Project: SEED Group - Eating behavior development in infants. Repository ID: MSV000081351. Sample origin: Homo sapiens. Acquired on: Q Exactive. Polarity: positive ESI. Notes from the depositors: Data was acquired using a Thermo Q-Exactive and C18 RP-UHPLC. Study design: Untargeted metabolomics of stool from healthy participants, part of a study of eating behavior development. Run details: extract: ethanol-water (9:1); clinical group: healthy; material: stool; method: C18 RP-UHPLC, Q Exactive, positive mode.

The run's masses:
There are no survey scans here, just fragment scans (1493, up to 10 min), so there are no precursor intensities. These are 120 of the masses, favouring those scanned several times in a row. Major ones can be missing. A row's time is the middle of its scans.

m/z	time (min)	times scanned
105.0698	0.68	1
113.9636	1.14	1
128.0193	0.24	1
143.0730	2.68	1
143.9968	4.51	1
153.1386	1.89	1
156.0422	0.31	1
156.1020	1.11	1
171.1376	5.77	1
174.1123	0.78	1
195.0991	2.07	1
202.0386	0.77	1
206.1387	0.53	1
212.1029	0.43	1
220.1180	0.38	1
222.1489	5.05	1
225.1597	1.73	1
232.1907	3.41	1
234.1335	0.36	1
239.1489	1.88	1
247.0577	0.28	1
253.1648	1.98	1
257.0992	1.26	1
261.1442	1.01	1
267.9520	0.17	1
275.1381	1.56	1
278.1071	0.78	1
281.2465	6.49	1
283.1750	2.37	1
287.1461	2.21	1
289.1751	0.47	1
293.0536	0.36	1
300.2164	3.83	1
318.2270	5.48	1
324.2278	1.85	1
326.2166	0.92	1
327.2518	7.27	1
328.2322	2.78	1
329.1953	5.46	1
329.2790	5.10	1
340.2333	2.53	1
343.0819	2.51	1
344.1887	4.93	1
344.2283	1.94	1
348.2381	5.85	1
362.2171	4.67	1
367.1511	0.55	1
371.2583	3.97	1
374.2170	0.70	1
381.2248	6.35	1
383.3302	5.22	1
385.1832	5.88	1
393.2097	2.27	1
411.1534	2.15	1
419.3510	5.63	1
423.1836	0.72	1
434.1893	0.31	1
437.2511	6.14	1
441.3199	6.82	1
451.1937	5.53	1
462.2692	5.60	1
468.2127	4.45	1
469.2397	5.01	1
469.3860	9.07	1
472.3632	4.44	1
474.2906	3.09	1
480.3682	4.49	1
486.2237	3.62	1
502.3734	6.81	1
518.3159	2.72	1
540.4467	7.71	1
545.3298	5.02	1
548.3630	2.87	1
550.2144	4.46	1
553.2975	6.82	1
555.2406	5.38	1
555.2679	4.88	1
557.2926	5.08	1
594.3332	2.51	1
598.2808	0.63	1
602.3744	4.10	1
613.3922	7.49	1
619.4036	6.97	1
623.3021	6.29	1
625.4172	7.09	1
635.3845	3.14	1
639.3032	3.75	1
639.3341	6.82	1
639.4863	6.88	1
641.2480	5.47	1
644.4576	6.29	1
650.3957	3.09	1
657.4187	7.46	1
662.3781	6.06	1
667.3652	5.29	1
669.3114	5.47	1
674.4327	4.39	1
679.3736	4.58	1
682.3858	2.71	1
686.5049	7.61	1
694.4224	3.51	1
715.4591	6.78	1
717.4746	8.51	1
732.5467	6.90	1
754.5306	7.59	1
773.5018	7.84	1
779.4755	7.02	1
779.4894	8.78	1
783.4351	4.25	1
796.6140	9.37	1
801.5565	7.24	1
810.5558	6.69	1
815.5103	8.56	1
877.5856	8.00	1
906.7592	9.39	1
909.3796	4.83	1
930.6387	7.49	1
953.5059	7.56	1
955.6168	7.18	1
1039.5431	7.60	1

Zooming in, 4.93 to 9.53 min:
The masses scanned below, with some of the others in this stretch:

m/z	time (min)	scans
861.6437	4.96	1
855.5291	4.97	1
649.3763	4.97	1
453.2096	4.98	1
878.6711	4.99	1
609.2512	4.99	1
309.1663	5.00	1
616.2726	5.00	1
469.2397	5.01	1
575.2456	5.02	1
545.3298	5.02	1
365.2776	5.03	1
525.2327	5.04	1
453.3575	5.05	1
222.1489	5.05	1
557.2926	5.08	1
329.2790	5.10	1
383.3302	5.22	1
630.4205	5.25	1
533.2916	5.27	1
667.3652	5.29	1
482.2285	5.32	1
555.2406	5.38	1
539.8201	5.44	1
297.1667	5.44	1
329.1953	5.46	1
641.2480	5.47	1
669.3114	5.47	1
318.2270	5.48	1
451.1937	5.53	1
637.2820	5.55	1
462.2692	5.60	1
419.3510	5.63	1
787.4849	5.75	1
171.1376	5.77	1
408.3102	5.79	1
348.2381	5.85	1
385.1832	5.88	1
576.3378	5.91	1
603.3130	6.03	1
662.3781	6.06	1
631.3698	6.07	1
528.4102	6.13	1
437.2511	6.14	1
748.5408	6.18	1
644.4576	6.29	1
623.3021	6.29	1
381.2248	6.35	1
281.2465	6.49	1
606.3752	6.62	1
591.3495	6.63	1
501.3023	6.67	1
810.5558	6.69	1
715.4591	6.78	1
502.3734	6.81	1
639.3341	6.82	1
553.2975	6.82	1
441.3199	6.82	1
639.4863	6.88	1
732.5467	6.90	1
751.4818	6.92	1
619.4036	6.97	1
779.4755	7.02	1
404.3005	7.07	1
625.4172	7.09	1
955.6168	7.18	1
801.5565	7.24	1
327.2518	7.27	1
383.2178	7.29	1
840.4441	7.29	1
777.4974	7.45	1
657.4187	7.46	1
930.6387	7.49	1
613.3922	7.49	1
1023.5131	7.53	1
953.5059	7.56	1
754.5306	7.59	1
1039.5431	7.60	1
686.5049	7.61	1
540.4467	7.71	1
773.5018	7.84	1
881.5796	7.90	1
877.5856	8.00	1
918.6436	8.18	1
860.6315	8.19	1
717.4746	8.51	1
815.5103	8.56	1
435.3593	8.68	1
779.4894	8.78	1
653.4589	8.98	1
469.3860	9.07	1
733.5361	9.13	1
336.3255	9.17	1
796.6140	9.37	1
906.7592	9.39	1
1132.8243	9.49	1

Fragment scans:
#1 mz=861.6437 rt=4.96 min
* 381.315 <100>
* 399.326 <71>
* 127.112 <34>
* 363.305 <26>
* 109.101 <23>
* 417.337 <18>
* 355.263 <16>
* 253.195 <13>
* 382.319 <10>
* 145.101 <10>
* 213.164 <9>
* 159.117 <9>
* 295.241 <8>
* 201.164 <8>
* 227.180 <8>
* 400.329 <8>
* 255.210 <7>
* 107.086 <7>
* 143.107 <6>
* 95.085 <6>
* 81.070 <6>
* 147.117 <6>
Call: Small ions: 159.117 C12H15+, 147.117 C11H15+, 145.101 C11H13+, 143.107 C8H15O2+, 127.112 C8H15O+, 109.101 C8H13+, 107.086 C8H11+, 95.085 C7H11+, 81.070 C6H9+.

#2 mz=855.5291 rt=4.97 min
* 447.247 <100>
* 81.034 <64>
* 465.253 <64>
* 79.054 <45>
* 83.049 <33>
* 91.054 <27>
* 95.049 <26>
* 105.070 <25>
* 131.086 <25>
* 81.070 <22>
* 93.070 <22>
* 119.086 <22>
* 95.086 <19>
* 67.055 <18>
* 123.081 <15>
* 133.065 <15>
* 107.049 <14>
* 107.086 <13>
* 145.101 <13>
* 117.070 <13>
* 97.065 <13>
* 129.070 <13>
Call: Small ions: 145.101 C11H13+, 131.086 C10H11+, 129.070 C10H9+, 123.081 C8H11O+, 119.086 C9H11+, 117.070 C9H9+, 107.086 C8H11+, 107.049 C7H7O+, 105.070 C8H9+, 97.065 C6H9O+, 95.086 C7H11+, 95.049 C6H7O+, 93.070 C7H9+, 91.054 C7H7+, 83.049 C5H7O+, 81.070 C6H9+, 81.034 C5H5O+, 79.054 C6H7+, 67.055 C5H7+.

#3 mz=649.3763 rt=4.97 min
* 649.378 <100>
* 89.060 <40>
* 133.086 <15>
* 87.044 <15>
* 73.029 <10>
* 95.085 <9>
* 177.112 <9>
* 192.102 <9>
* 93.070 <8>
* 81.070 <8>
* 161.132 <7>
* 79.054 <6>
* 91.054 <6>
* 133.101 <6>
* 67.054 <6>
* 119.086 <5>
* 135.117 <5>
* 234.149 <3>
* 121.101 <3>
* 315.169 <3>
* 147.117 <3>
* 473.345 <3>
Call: Ion C30H58NaO13+, likely [M+Na]+ of C30H58O13; structure open. Another ion of the same compound would help confirm this.
Fragment ions: 649.378 C30H58NaO13+ precursor; 473.345 C24H50NaO7+; 177.112 C8H17O4+; 161.132 C12H17+; 147.117 C11H15+; 135.117 C10H15+; 121.101 C9H13+; 119.086 C9H11+; 95.085 C7H11+; 93.070 C7H9+; 91.054 C7H7+; 89.060 C4H9O2+; 87.044 C4H7O2+; 81.070 C6H9+; 79.054 C6H7+; 73.029 C3H5O2+; 67.054 C5H7+

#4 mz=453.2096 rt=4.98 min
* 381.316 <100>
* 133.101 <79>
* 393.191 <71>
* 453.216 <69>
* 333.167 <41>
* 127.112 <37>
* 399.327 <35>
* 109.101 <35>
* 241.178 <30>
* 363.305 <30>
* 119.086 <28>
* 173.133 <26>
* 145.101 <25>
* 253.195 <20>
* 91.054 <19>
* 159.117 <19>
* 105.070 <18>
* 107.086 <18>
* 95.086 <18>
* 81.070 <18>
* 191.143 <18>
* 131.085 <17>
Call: Small ions: 173.133 C13H17+, 159.117 C12H15+, 145.101 C11H13+, 131.085 C10H11+, 127.112 C8H15O+, 119.086 C9H11+, 109.101 C8H13+, 107.086 C8H11+, 105.070 C8H9+, 95.086 C7H11+, 91.054 C7H7+, 81.070 C6H9+.

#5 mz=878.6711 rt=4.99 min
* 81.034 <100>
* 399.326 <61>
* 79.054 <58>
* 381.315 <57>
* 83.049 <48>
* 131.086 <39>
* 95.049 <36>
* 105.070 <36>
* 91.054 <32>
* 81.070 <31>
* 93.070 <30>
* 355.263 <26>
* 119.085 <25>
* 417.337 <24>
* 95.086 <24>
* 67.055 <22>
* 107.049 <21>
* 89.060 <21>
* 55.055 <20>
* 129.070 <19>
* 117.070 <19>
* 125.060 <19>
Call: Small ions: 131.086 C10H11+, 129.070 C10H9+, 125.060 C7H9O2+, 119.085 C9H11+, 117.070 C9H9+, 107.049 C7H7O+, 105.070 C8H9+, 95.086 C7H11+, 95.049 C6H7O+, 93.070 C7H9+, 91.054 C7H7+, 89.060 C4H9O2+, 83.049 C5H7O+, 81.070 C6H9+, 81.034 C5H5O+, 79.054 C6H7+, 67.055 C5H7+, 55.055 C4H7+.

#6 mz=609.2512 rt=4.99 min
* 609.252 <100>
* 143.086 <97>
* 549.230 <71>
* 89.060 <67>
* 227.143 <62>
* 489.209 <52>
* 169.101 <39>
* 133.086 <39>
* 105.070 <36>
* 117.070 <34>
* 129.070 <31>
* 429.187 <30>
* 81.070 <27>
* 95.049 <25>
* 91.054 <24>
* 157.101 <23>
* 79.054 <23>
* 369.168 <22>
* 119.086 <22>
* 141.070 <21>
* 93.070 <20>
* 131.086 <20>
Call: Ion C28H42NaO13+, likely [M+Na]+ of C28H42O13; structure open.
Fragment ions: 609.252 C28H42NaO13+ precursor; 549.230 C26H38NaO11+ (loss of C2H4O2); 489.209 C24H34NaO9+; 429.187 C22H30NaO7+; 369.168 C20H26NaO5+; 227.143 C16H19O+; 169.101 C13H13+; 157.101 C12H13+; 143.086 C11H11+; 141.070 C11H9+; 131.086 C10H11+; 129.070 C10H9+; 119.086 C9H11+; 117.070 C9H9+; 105.070 C8H9+; 95.049 C6H7O+; 93.070 C7H9+; 91.054 C7H7+; 89.060 C4H9O2+; 81.070 C6H9+; 79.054 C6H7+

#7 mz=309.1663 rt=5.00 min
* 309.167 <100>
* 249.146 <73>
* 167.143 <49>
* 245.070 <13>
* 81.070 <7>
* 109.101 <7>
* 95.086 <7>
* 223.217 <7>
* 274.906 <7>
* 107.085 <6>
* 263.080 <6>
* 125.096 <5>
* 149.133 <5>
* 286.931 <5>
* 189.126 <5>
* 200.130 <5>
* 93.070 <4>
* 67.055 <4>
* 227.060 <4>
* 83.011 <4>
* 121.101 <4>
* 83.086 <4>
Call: Tentative composition C15H26NaO5+. This scan alone may not settle the call.
Fragment ions: 309.167 C15H26NaO5+ precursor; 249.146 C13H22NaO3+ (loss of C2H4O2); 189.126 C11H18NaO+; 167.143 C11H19O+; 149.133 C11H17+; 125.096 C8H13O+; 121.101 C9H13+; 109.101 C8H13+; 107.085 C8H11+; 95.086 C7H11+; 93.070 C7H9+; 83.086 C6H11+; 83.011 C2H4NaO2+; 81.070 C6H9+; 67.055 C5H7+

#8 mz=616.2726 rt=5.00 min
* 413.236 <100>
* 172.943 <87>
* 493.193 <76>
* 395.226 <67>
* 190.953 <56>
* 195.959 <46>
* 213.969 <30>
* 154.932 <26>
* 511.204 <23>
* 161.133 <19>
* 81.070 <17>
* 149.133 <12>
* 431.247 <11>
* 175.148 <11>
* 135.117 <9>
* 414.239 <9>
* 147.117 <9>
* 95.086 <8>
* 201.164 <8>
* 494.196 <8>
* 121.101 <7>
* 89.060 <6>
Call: Small ions: 161.133 C12H17+, 149.133 C11H17+, 147.117 C11H15+, 135.117 C10H15+, 121.101 C9H13+, 95.086 C7H11+, 89.060 C4H9O2+, 81.070 C6H9+.

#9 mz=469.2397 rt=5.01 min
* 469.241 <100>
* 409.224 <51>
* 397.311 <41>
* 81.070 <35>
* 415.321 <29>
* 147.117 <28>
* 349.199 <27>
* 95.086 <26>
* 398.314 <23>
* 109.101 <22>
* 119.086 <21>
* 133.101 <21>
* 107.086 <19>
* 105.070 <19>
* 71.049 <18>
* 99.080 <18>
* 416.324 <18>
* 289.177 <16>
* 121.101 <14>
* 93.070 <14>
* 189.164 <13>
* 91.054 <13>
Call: Tentative composition C22H38NaO9+. Another ion of the same compound would help confirm this.
Fragment ions: 469.241 C22H38NaO9+ precursor; 349.199 C18H30NaO5+; 289.177 C16H26NaO3+; 189.164 C14H21+; 147.117 C11H15+; 121.101 C9H13+; 119.086 C9H11+; 109.101 C8H13+; 107.086 C8H11+; 105.070 C8H9+; 99.080 C6H11O+; 95.086 C7H11+; 93.070 C7H9+; 91.054 C7H7+; 81.070 C6H9+; 71.049 C4H7O+

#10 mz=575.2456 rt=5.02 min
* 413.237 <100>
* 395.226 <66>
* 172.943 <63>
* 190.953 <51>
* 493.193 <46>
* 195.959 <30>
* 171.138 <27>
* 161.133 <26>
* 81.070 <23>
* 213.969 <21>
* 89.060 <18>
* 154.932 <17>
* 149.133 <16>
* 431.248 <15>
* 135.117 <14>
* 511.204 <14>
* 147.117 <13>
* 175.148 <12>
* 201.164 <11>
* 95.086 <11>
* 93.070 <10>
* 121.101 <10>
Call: Small ions: 171.138 C10H19O2+, 161.133 C12H17+, 149.133 C11H17+, 147.117 C11H15+, 135.117 C10H15+, 121.101 C9H13+, 95.086 C7H11+, 93.070 C7H9+, 89.060 C4H9O2+, 81.070 C6H9+.

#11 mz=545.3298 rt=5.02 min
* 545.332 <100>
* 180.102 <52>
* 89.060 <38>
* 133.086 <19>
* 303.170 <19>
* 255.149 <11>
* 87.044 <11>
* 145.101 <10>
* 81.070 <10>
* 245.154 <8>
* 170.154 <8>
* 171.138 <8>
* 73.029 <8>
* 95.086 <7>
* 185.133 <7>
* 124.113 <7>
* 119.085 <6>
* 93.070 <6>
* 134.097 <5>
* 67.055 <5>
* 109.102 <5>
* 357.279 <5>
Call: Ion C26H50NaO10+, likely [M+Na]+ of C26H50O10; structure open. Another ion of the same compound would help confirm this.
Fragment ions: 545.332 C26H50NaO10+ precursor; 357.279 C24H37O2+; 245.154 C16H21O2+; 185.133 C14H17+; 171.138 C10H19O2+; 145.101 C11H13+; 119.085 C9H11+; 109.102 C8H13+; 95.086 C7H11+; 93.070 C7H9+; 89.060 C4H9O2+; 87.044 C4H7O2+; 81.070 C6H9+; 73.029 C3H5O2+; 67.055 C5H7+

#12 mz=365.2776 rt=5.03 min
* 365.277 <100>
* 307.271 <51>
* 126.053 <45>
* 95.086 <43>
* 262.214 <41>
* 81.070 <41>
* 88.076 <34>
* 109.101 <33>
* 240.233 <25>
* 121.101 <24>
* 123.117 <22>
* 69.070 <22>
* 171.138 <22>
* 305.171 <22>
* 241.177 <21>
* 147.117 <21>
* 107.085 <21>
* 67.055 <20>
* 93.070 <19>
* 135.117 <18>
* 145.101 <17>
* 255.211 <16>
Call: [M+Na]+ of C19H38N2O3; probably Lauramidopropyl betaine, CCCCCCCCCCCC(=O)NCCC[N+](C)(C)CC(=O)[O-] or a near isomer. Another ion of the same compound would help confirm this.
Fragment ions: 365.277 C19H38N2NaO3+ precursor; 307.271 C17H36N2NaO+ (loss of C2H2O2); 262.214 C15H29NNaO+; 241.177 C12H26NaO3+; 240.233 C15H30NO+; 171.138 C10H19O2+; 147.117 C11H15+; 145.101 C11H13+; 135.117 C10H15+; 126.053 C4H9NNaO2+; 123.117 C9H15+; 121.101 C9H13+; 109.101 C8H13+; 107.085 C8H11+; 95.086 C7H11+; 93.070 C7H9+; 88.076 C4H10NO+; 81.070 C6H9+; 69.070 C5H9+; 67.055 C5H7+

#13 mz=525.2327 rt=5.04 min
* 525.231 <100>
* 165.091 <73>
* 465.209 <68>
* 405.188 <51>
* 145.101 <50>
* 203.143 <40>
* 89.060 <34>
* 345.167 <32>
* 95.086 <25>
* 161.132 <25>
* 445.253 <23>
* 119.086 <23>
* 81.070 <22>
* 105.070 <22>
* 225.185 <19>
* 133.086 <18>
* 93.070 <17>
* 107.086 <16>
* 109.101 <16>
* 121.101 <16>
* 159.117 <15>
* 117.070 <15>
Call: Ion C24H38NaO11+, likely [M+Na]+ of C24H38O11; structure open.
Fragment ions: 525.231 C24H38NaO11+ precursor; 465.209 C22H34NaO9+ (loss of C2H4O2); 405.188 C20H30NaO7+; 345.167 C18H26NaO5+; 225.185 C14H25O2+; 203.143 C14H19O+; 165.091 C10H13O2+; 161.132 C12H17+; 159.117 C12H15+; 145.101 C11H13+; 121.101 C9H13+; 119.086 C9H11+; 117.070 C9H9+; 109.101 C8H13+; 107.086 C8H11+; 105.070 C8H9+; 95.086 C7H11+; 93.070 C7H9+; 89.060 C4H9O2+; 81.070 C6H9+

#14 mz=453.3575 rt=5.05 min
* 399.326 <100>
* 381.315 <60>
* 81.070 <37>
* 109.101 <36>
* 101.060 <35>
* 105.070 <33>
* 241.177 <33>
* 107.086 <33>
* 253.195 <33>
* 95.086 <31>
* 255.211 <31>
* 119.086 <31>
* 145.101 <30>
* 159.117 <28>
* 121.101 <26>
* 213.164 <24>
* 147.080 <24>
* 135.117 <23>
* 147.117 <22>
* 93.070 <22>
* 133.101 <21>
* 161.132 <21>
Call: [M+H]+ of C27H48O5. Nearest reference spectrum 5beta-Bufol, CC(CCCC(C)(O)CO)C1CCC2C3C(O)CC4CC(O)CCC4(C)C3CC(O)C12C; the fit is partial, so an isomer is as likely. The isomer CC(CO)C(O)CCC(C)C1CCC2C3C(O)CC4CC(O)CCC4(C)C3CC(O)C12C fits about as well. Belongs to Lipids and lipid-like molecules > Steroids and steroid derivatives.
Fragment ions: 399.326 C27H43O2+ (loss of 3 H2O); 381.315 C27H41O+; 213.164 C16H21+; 161.132 C12H17+; 159.117 C12H15+; 147.117 C11H15+; 145.101 C11H13+; 135.117 C10H15+; 121.101 C9H13+; 119.086 C9H11+; 109.101 C8H13+; 107.086 C8H11+; 105.070 C8H9+

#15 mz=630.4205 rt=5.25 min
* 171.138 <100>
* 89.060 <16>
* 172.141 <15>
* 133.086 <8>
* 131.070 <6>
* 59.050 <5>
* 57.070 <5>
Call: Tentative composition C33H60NO10+. This scan alone may not settle the call.
Fragment ions: 171.138 C10H19O2+; 131.070 C6H11O3+; 89.060 C4H9O2+; 59.050 C3H7O+; 57.070 C4H9+

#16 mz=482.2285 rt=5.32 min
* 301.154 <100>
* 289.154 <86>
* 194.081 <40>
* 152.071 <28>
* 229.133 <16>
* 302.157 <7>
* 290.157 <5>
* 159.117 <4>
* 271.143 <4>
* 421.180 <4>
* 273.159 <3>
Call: Ion C26H32N3O6+, likely [M+H]+ of C26H31N3O6; structure open.
Fragment ions: 301.154 C17H21N2O3+; 289.154 C16H21N2O3+; 271.143 C16H19N2O2+; 229.133 C14H17N2O+; 194.081 C10H12NO3+; 159.117 C12H15+; 152.071 C8H10NO2+

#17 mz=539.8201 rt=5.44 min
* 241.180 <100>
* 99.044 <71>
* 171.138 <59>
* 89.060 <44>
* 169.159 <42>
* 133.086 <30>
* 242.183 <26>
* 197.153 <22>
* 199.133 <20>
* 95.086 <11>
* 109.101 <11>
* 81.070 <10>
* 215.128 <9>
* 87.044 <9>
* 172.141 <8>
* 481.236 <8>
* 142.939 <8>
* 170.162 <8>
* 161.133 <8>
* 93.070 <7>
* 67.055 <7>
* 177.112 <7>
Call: Small ions: 171.138 C10H19O2+, 169.159 C11H21O+, 161.133 C12H17+, 109.101 C8H13+, 99.044 C5H7O2+, 95.086 C7H11+, 93.070 C7H9+, 89.060 C4H9O2+, 87.044 C4H7O2+, 81.070 C6H9+, 67.055 C5H7+.

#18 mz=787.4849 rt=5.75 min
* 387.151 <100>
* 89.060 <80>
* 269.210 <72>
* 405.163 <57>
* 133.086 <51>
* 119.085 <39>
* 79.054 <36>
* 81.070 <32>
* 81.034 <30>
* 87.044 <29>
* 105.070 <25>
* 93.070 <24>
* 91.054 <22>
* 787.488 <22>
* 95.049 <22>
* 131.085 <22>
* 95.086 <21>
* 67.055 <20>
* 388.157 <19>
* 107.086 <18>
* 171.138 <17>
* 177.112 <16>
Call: Small ions: 131.085 C10H11+, 119.085 C9H11+, 107.086 C8H11+, 105.070 C8H9+, 95.086 C7H11+, 95.049 C6H7O+, 93.070 C7H9+, 91.054 C7H7+, 89.060 C4H9O2+, 87.044 C4H7O2+, 81.070 C6H9+, 81.034 C5H5O+, 79.054 C6H7+, 67.055 C5H7+.

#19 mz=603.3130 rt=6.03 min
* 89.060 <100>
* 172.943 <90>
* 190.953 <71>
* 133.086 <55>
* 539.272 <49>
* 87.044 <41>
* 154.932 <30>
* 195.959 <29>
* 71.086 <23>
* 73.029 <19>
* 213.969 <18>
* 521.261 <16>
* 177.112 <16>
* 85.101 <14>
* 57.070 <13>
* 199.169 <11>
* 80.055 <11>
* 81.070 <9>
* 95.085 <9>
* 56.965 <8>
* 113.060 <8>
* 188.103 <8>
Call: Small ions: 113.060 C6H9O2+, 95.085 C7H11+, 89.060 C4H9O2+, 87.044 C4H7O2+, 85.101 C6H13+, 81.070 C6H9+, 73.029 C3H5O2+, 71.086 C5H11+, 57.070 C4H9+.

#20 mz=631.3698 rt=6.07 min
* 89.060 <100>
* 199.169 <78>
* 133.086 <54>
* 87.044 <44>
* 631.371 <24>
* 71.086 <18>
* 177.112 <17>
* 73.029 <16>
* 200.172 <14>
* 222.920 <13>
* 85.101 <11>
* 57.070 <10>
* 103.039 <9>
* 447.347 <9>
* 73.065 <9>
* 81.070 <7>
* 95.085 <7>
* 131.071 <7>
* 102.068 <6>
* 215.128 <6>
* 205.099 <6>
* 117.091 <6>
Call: Small ions: 131.071 C6H11O3+, 103.039 C4H7O3+, 95.085 C7H11+, 89.060 C4H9O2+, 87.044 C4H7O2+, 85.101 C6H13+, 81.070 C6H9+, 73.065 C4H9O+, 73.029 C3H5O2+, 71.086 C5H11+, 57.070 C4H9+. Formula candidates: C32H55O12+, score 0.31.

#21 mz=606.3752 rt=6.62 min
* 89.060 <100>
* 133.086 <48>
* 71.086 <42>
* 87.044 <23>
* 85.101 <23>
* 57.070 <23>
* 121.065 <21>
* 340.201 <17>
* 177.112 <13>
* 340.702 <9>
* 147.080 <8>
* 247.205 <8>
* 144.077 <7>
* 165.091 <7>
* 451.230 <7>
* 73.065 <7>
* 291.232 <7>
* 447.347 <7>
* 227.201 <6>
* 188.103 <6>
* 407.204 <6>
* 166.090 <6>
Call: Small ions: 144.077 C5H10N3O2+, 121.065 C8H9O+, 89.060 C4H9O2+, 87.044 C4H7O2+, 85.101 C6H13+, 73.065 C4H9O+, 71.086 C5H11+, 57.070 C4H9+. Formula candidates: C32H52N3O8+, score 0.25.

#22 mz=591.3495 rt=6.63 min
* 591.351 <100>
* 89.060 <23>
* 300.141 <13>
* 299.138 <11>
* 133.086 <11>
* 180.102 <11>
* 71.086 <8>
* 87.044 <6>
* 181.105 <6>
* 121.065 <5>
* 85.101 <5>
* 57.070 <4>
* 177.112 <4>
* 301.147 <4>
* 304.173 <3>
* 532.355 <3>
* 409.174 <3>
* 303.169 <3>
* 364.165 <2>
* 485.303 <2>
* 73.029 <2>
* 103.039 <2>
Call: Small ions: 121.065 C8H9O+, 103.039 C4H7O3+, 89.060 C4H9O2+, 87.044 C4H7O2+, 85.101 C6H13+, 73.029 C3H5O2+, 71.086 C5H11+, 57.070 C4H9+. Formula candidates: C29H55N2O6S2+, score 0.13.

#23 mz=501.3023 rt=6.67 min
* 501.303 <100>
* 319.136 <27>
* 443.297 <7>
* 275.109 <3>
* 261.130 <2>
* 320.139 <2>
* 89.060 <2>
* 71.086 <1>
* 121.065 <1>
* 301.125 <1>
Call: [M+Na]+ of C24H46O9; a weak lead is CCCCCCCCCCCC(=O)OCCOCCOCCOCCOCCOCC(=O)O or something close to it.
Fragment ions: 501.303 C24H46NaO9+ precursor; 443.297 C22H44NaO7+ (loss of C2H2O2); 319.136 C12H24NaO8+; 275.109 C10H20NaO7+; 261.130 C10H22NaO6+; 89.060 C4H9O2+

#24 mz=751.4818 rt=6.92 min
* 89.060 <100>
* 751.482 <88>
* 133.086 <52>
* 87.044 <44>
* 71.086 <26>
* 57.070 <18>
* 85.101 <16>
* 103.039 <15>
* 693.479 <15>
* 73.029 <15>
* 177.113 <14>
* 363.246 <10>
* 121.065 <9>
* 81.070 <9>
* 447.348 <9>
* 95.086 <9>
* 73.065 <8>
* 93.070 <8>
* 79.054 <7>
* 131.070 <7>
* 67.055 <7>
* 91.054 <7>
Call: Ion C36H72NaO14+, likely [M+Na]+ of C36H72O14; structure open. Another ion of the same compound would help confirm this.
Fragment ions: 751.482 C36H72NaO14+ precursor; 177.113 C8H17O4+; 131.070 C6H11O3+; 121.065 C8H9O+; 103.039 C4H7O3+; 95.086 C7H11+; 93.070 C7H9+; 91.054 C7H7+; 89.060 C4H9O2+; 87.044 C4H7O2+; 85.101 C6H13+; 81.070 C6H9+; 79.054 C6H7+; 73.065 C4H9O+; 73.029 C3H5O2+; 71.086 C5H11+; 67.055 C5H7+; 57.070 C4H9+

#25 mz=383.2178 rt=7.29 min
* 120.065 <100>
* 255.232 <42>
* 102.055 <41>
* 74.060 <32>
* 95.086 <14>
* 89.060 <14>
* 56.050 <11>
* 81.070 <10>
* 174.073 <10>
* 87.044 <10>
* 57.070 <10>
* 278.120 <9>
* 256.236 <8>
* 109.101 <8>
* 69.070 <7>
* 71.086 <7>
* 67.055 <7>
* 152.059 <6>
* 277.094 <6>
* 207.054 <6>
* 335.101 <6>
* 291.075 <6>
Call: Small ions: 120.065 C4H10NO3+, 109.101 C8H13+, 102.055 C4H8NO2+, 95.086 C7H11+, 89.060 C4H9O2+, 87.044 C4H7O2+, 81.070 C6H9+, 74.060 C3H8NO+, 71.086 C5H11+, 69.070 C5H9+, 67.055 C5H7+, 57.070 C4H9+, 56.050 C3H6N+. Formula candidates: C19H31N2O6+, score 0.34.

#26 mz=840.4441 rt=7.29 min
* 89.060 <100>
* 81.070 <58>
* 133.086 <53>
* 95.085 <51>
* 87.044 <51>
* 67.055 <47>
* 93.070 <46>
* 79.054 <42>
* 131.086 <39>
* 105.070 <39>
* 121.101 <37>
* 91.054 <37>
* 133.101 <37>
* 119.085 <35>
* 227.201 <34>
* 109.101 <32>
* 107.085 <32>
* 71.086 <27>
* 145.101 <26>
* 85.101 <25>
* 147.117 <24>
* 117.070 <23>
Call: Small ions: 147.117 C11H15+, 145.101 C11H13+, 131.086 C10H11+, 121.101 C9H13+, 119.085 C9H11+, 117.070 C9H9+, 109.101 C8H13+, 107.085 C8H11+, 105.070 C8H9+, 95.085 C7H11+, 93.070 C7H9+, 91.054 C7H7+, 89.060 C4H9O2+, 87.044 C4H7O2+, 85.101 C6H13+, 81.070 C6H9+, 79.054 C6H7+, 71.086 C5H11+, 67.055 C5H7+.

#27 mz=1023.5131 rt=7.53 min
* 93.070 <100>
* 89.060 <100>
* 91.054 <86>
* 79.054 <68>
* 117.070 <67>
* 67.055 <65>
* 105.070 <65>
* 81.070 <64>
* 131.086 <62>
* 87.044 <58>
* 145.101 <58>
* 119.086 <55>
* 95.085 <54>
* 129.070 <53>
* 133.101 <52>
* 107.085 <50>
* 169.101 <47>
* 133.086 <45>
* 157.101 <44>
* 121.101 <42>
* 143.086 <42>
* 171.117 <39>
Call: Small ions: 171.117 C13H15+, 169.101 C13H13+, 157.101 C12H13+, 145.101 C11H13+, 143.086 C11H11+, 131.086 C10H11+, 129.070 C10H9+, 121.101 C9H13+, 119.086 C9H11+, 117.070 C9H9+, 107.085 C8H11+, 105.070 C8H9+, 95.085 C7H11+, 93.070 C7H9+, 91.054 C7H7+, 89.060 C4H9O2+, 87.044 C4H7O2+, 81.070 C6H9+, 79.054 C6H7+, 67.055 C5H7+.

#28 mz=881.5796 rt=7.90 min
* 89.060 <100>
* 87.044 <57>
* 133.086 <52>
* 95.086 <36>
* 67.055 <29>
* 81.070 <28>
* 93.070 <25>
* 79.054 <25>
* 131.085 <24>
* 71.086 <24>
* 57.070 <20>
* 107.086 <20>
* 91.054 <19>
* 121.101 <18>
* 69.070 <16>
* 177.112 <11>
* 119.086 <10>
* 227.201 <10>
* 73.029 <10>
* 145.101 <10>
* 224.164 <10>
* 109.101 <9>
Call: Small ions: 145.101 C11H13+, 131.085 C10H11+, 121.101 C9H13+, 119.086 C9H11+, 109.101 C8H13+, 107.086 C8H11+, 95.086 C7H11+, 93.070 C7H9+, 91.054 C7H7+, 89.060 C4H9O2+, 87.044 C4H7O2+, 81.070 C6H9+, 79.054 C6H7+, 73.029 C3H5O2+, 71.086 C5H11+, 69.070 C5H9+, 67.055 C5H7+, 57.070 C4H9+.

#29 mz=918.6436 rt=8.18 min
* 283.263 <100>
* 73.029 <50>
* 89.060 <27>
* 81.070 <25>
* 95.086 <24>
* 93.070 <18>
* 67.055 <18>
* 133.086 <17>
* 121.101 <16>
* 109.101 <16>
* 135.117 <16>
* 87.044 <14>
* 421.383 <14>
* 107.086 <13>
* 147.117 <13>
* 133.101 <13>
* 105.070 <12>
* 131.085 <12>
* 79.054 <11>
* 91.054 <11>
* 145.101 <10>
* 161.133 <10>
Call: Small ions: 161.133 C12H17+, 147.117 C11H15+, 145.101 C11H13+, 135.117 C10H15+, 131.085 C10H11+, 121.101 C9H13+, 109.101 C8H13+, 107.086 C8H11+, 105.070 C8H9+, 95.086 C7H11+, 93.070 C7H9+, 91.054 C7H7+, 89.060 C4H9O2+, 87.044 C4H7O2+, 81.070 C6H9+, 79.054 C6H7+, 73.029 C3H5O2+, 67.055 C5H7+.

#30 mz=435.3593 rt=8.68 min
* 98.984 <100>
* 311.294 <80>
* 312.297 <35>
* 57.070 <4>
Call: [M+H]+ of C24H51O4P; a weak lead is didodecyl hydrogen phosphate, CCCCCCCCCCCCOP(=O)(O)OCCCCCCCCCCCC or something close to it.

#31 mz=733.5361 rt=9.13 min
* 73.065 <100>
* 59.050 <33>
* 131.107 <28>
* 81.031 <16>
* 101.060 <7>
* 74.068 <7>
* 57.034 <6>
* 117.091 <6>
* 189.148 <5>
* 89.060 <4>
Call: Small ions: 131.107 C7H15O2+, 117.091 C6H13O2+, 101.060 C5H9O2+, 73.065 C4H9O+, 59.050 C3H7O+, 57.034 C3H5O+.

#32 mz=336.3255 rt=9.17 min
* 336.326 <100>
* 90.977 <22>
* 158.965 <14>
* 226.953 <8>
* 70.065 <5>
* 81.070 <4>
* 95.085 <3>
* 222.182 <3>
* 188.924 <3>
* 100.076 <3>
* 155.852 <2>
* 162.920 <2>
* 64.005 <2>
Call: Ion formula C22H42NO+; adduct and structure open. This scan alone may not settle the call.

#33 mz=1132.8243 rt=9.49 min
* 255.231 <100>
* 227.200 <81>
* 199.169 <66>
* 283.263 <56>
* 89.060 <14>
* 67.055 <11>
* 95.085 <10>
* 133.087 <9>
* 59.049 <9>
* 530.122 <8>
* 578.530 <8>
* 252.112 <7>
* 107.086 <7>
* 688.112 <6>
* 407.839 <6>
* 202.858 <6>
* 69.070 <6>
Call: Tentative composition C58H118NO19+.
Fragment ions: 283.263 C18H35O2+; 255.231 C16H31O2+; 227.200 C14H27O2+; 199.169 C12H23O2+; 107.086 C8H11+; 95.085 C7H11+; 89.060 C4H9O2+; 69.070 C5H9+; 67.055 C5H7+; 59.049 C3H7O+
Structure candidates for C58H114O19 [M+NH4]+, most likely first: CCCCCCCCCCCCCC(=O)OCCOCCOCCOCCOCCOCCOCCOCCOCCOCCOCCOCCOCCOCCOCCOCCOC(=O)CCCCCCCCCCC (in silico) 16%; other 84%

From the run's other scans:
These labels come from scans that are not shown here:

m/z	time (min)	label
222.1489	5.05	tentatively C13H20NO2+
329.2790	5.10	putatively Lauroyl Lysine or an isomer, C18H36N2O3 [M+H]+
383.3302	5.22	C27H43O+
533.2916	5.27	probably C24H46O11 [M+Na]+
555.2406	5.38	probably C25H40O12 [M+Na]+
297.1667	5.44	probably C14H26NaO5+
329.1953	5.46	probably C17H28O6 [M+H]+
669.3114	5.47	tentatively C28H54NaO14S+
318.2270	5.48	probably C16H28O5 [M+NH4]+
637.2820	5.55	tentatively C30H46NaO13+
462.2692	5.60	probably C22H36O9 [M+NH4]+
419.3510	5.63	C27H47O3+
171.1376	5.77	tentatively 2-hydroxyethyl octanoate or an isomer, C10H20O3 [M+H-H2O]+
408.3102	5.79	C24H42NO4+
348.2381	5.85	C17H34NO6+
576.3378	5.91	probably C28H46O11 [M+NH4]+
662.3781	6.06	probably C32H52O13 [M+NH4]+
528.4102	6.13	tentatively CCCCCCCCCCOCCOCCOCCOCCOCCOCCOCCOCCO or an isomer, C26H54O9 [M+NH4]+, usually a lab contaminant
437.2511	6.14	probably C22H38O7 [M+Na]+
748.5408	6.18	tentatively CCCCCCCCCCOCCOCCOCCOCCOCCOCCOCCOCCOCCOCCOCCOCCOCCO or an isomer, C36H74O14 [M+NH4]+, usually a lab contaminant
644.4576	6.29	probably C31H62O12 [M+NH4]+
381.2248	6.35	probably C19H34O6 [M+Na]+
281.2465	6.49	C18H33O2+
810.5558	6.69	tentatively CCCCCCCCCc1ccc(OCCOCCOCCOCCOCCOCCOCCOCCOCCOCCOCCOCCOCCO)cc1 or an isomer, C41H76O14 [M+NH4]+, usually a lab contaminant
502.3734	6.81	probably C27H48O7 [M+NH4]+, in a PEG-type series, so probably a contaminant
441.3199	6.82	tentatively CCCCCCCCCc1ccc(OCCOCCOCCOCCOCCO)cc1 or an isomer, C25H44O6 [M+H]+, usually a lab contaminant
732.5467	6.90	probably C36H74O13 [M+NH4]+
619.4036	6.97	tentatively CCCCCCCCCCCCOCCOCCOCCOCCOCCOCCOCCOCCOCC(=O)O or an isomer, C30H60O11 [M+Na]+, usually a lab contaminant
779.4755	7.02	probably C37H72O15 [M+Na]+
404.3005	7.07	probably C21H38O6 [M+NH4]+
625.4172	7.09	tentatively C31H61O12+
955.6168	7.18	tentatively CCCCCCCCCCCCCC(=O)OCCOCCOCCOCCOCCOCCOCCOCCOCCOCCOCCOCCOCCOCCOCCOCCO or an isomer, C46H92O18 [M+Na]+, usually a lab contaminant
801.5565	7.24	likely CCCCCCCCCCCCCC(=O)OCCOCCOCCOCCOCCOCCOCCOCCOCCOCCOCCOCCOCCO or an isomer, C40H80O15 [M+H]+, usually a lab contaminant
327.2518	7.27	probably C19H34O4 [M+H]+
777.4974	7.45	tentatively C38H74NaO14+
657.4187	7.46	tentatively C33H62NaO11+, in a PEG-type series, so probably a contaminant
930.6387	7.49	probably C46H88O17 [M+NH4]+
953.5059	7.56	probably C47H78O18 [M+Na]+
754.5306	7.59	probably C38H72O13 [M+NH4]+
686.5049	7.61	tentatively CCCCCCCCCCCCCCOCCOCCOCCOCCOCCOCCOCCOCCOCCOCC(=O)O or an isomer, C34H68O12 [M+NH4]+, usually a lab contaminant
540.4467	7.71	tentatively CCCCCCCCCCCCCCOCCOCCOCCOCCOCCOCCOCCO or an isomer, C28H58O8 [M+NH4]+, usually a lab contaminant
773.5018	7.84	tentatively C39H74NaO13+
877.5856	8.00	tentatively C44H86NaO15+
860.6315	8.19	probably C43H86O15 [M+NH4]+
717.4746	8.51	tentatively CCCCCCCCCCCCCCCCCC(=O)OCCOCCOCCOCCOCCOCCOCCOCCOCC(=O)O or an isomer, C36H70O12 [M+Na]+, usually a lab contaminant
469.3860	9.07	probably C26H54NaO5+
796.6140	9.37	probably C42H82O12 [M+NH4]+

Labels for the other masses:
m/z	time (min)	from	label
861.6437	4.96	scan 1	not assigned
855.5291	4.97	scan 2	not assigned
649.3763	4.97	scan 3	probably C30H58O13 [M+Na]+
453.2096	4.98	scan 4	not assigned
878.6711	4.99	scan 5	not assigned
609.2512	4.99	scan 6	probably C28H42O13 [M+Na]+
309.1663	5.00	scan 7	tentatively C15H26NaO5+
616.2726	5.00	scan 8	not assigned
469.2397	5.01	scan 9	tentatively C22H38NaO9+
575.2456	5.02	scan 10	not assigned
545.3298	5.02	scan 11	probably C26H50O10 [M+Na]+
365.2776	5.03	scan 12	likely Lauramidopropyl betaine or an isomer, C19H38N2O3 [M+Na]+, usually a lab contaminant
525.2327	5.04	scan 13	probably C24H38O11 [M+Na]+
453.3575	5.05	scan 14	tentatively 5beta-Bufol or an isomer, C27H48O5 [M+H]+
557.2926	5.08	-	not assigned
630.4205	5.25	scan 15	tentatively C33H60NO10+
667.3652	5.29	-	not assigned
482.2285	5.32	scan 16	probably C26H31N3O6 [M+H]+
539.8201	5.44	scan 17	not assigned
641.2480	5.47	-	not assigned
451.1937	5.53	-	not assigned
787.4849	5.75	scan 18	not assigned
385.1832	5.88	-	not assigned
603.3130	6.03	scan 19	not assigned
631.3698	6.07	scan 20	not assigned
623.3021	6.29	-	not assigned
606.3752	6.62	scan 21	not assigned
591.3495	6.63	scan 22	not assigned
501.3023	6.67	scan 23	tentatively CCCCCCCCCCCC(=O)OCCOCCOCCOCCOCCOCC(=O)O or an isomer, C24H46O9 [M+Na]+, usually a lab contaminant
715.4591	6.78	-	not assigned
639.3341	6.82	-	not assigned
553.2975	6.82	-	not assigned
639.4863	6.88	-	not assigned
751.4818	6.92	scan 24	probably C36H72O14 [M+Na]+
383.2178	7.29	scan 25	not assigned
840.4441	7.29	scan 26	not assigned
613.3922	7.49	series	likely an ethoxylated polymer, in a series 44.026 Da apart in neutral mass
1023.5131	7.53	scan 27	not assigned
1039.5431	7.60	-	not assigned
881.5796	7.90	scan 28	not assigned
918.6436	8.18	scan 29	not assigned
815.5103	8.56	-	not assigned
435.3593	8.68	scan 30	tentatively didodecyl hydrogen phosphate or an isomer, C24H51O4P [M+H]+, usually a lab contaminant
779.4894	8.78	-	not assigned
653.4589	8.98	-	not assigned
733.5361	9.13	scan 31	not assigned
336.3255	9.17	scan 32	probably C22H42NO+
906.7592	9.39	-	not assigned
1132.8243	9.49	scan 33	tentatively C58H118NO19+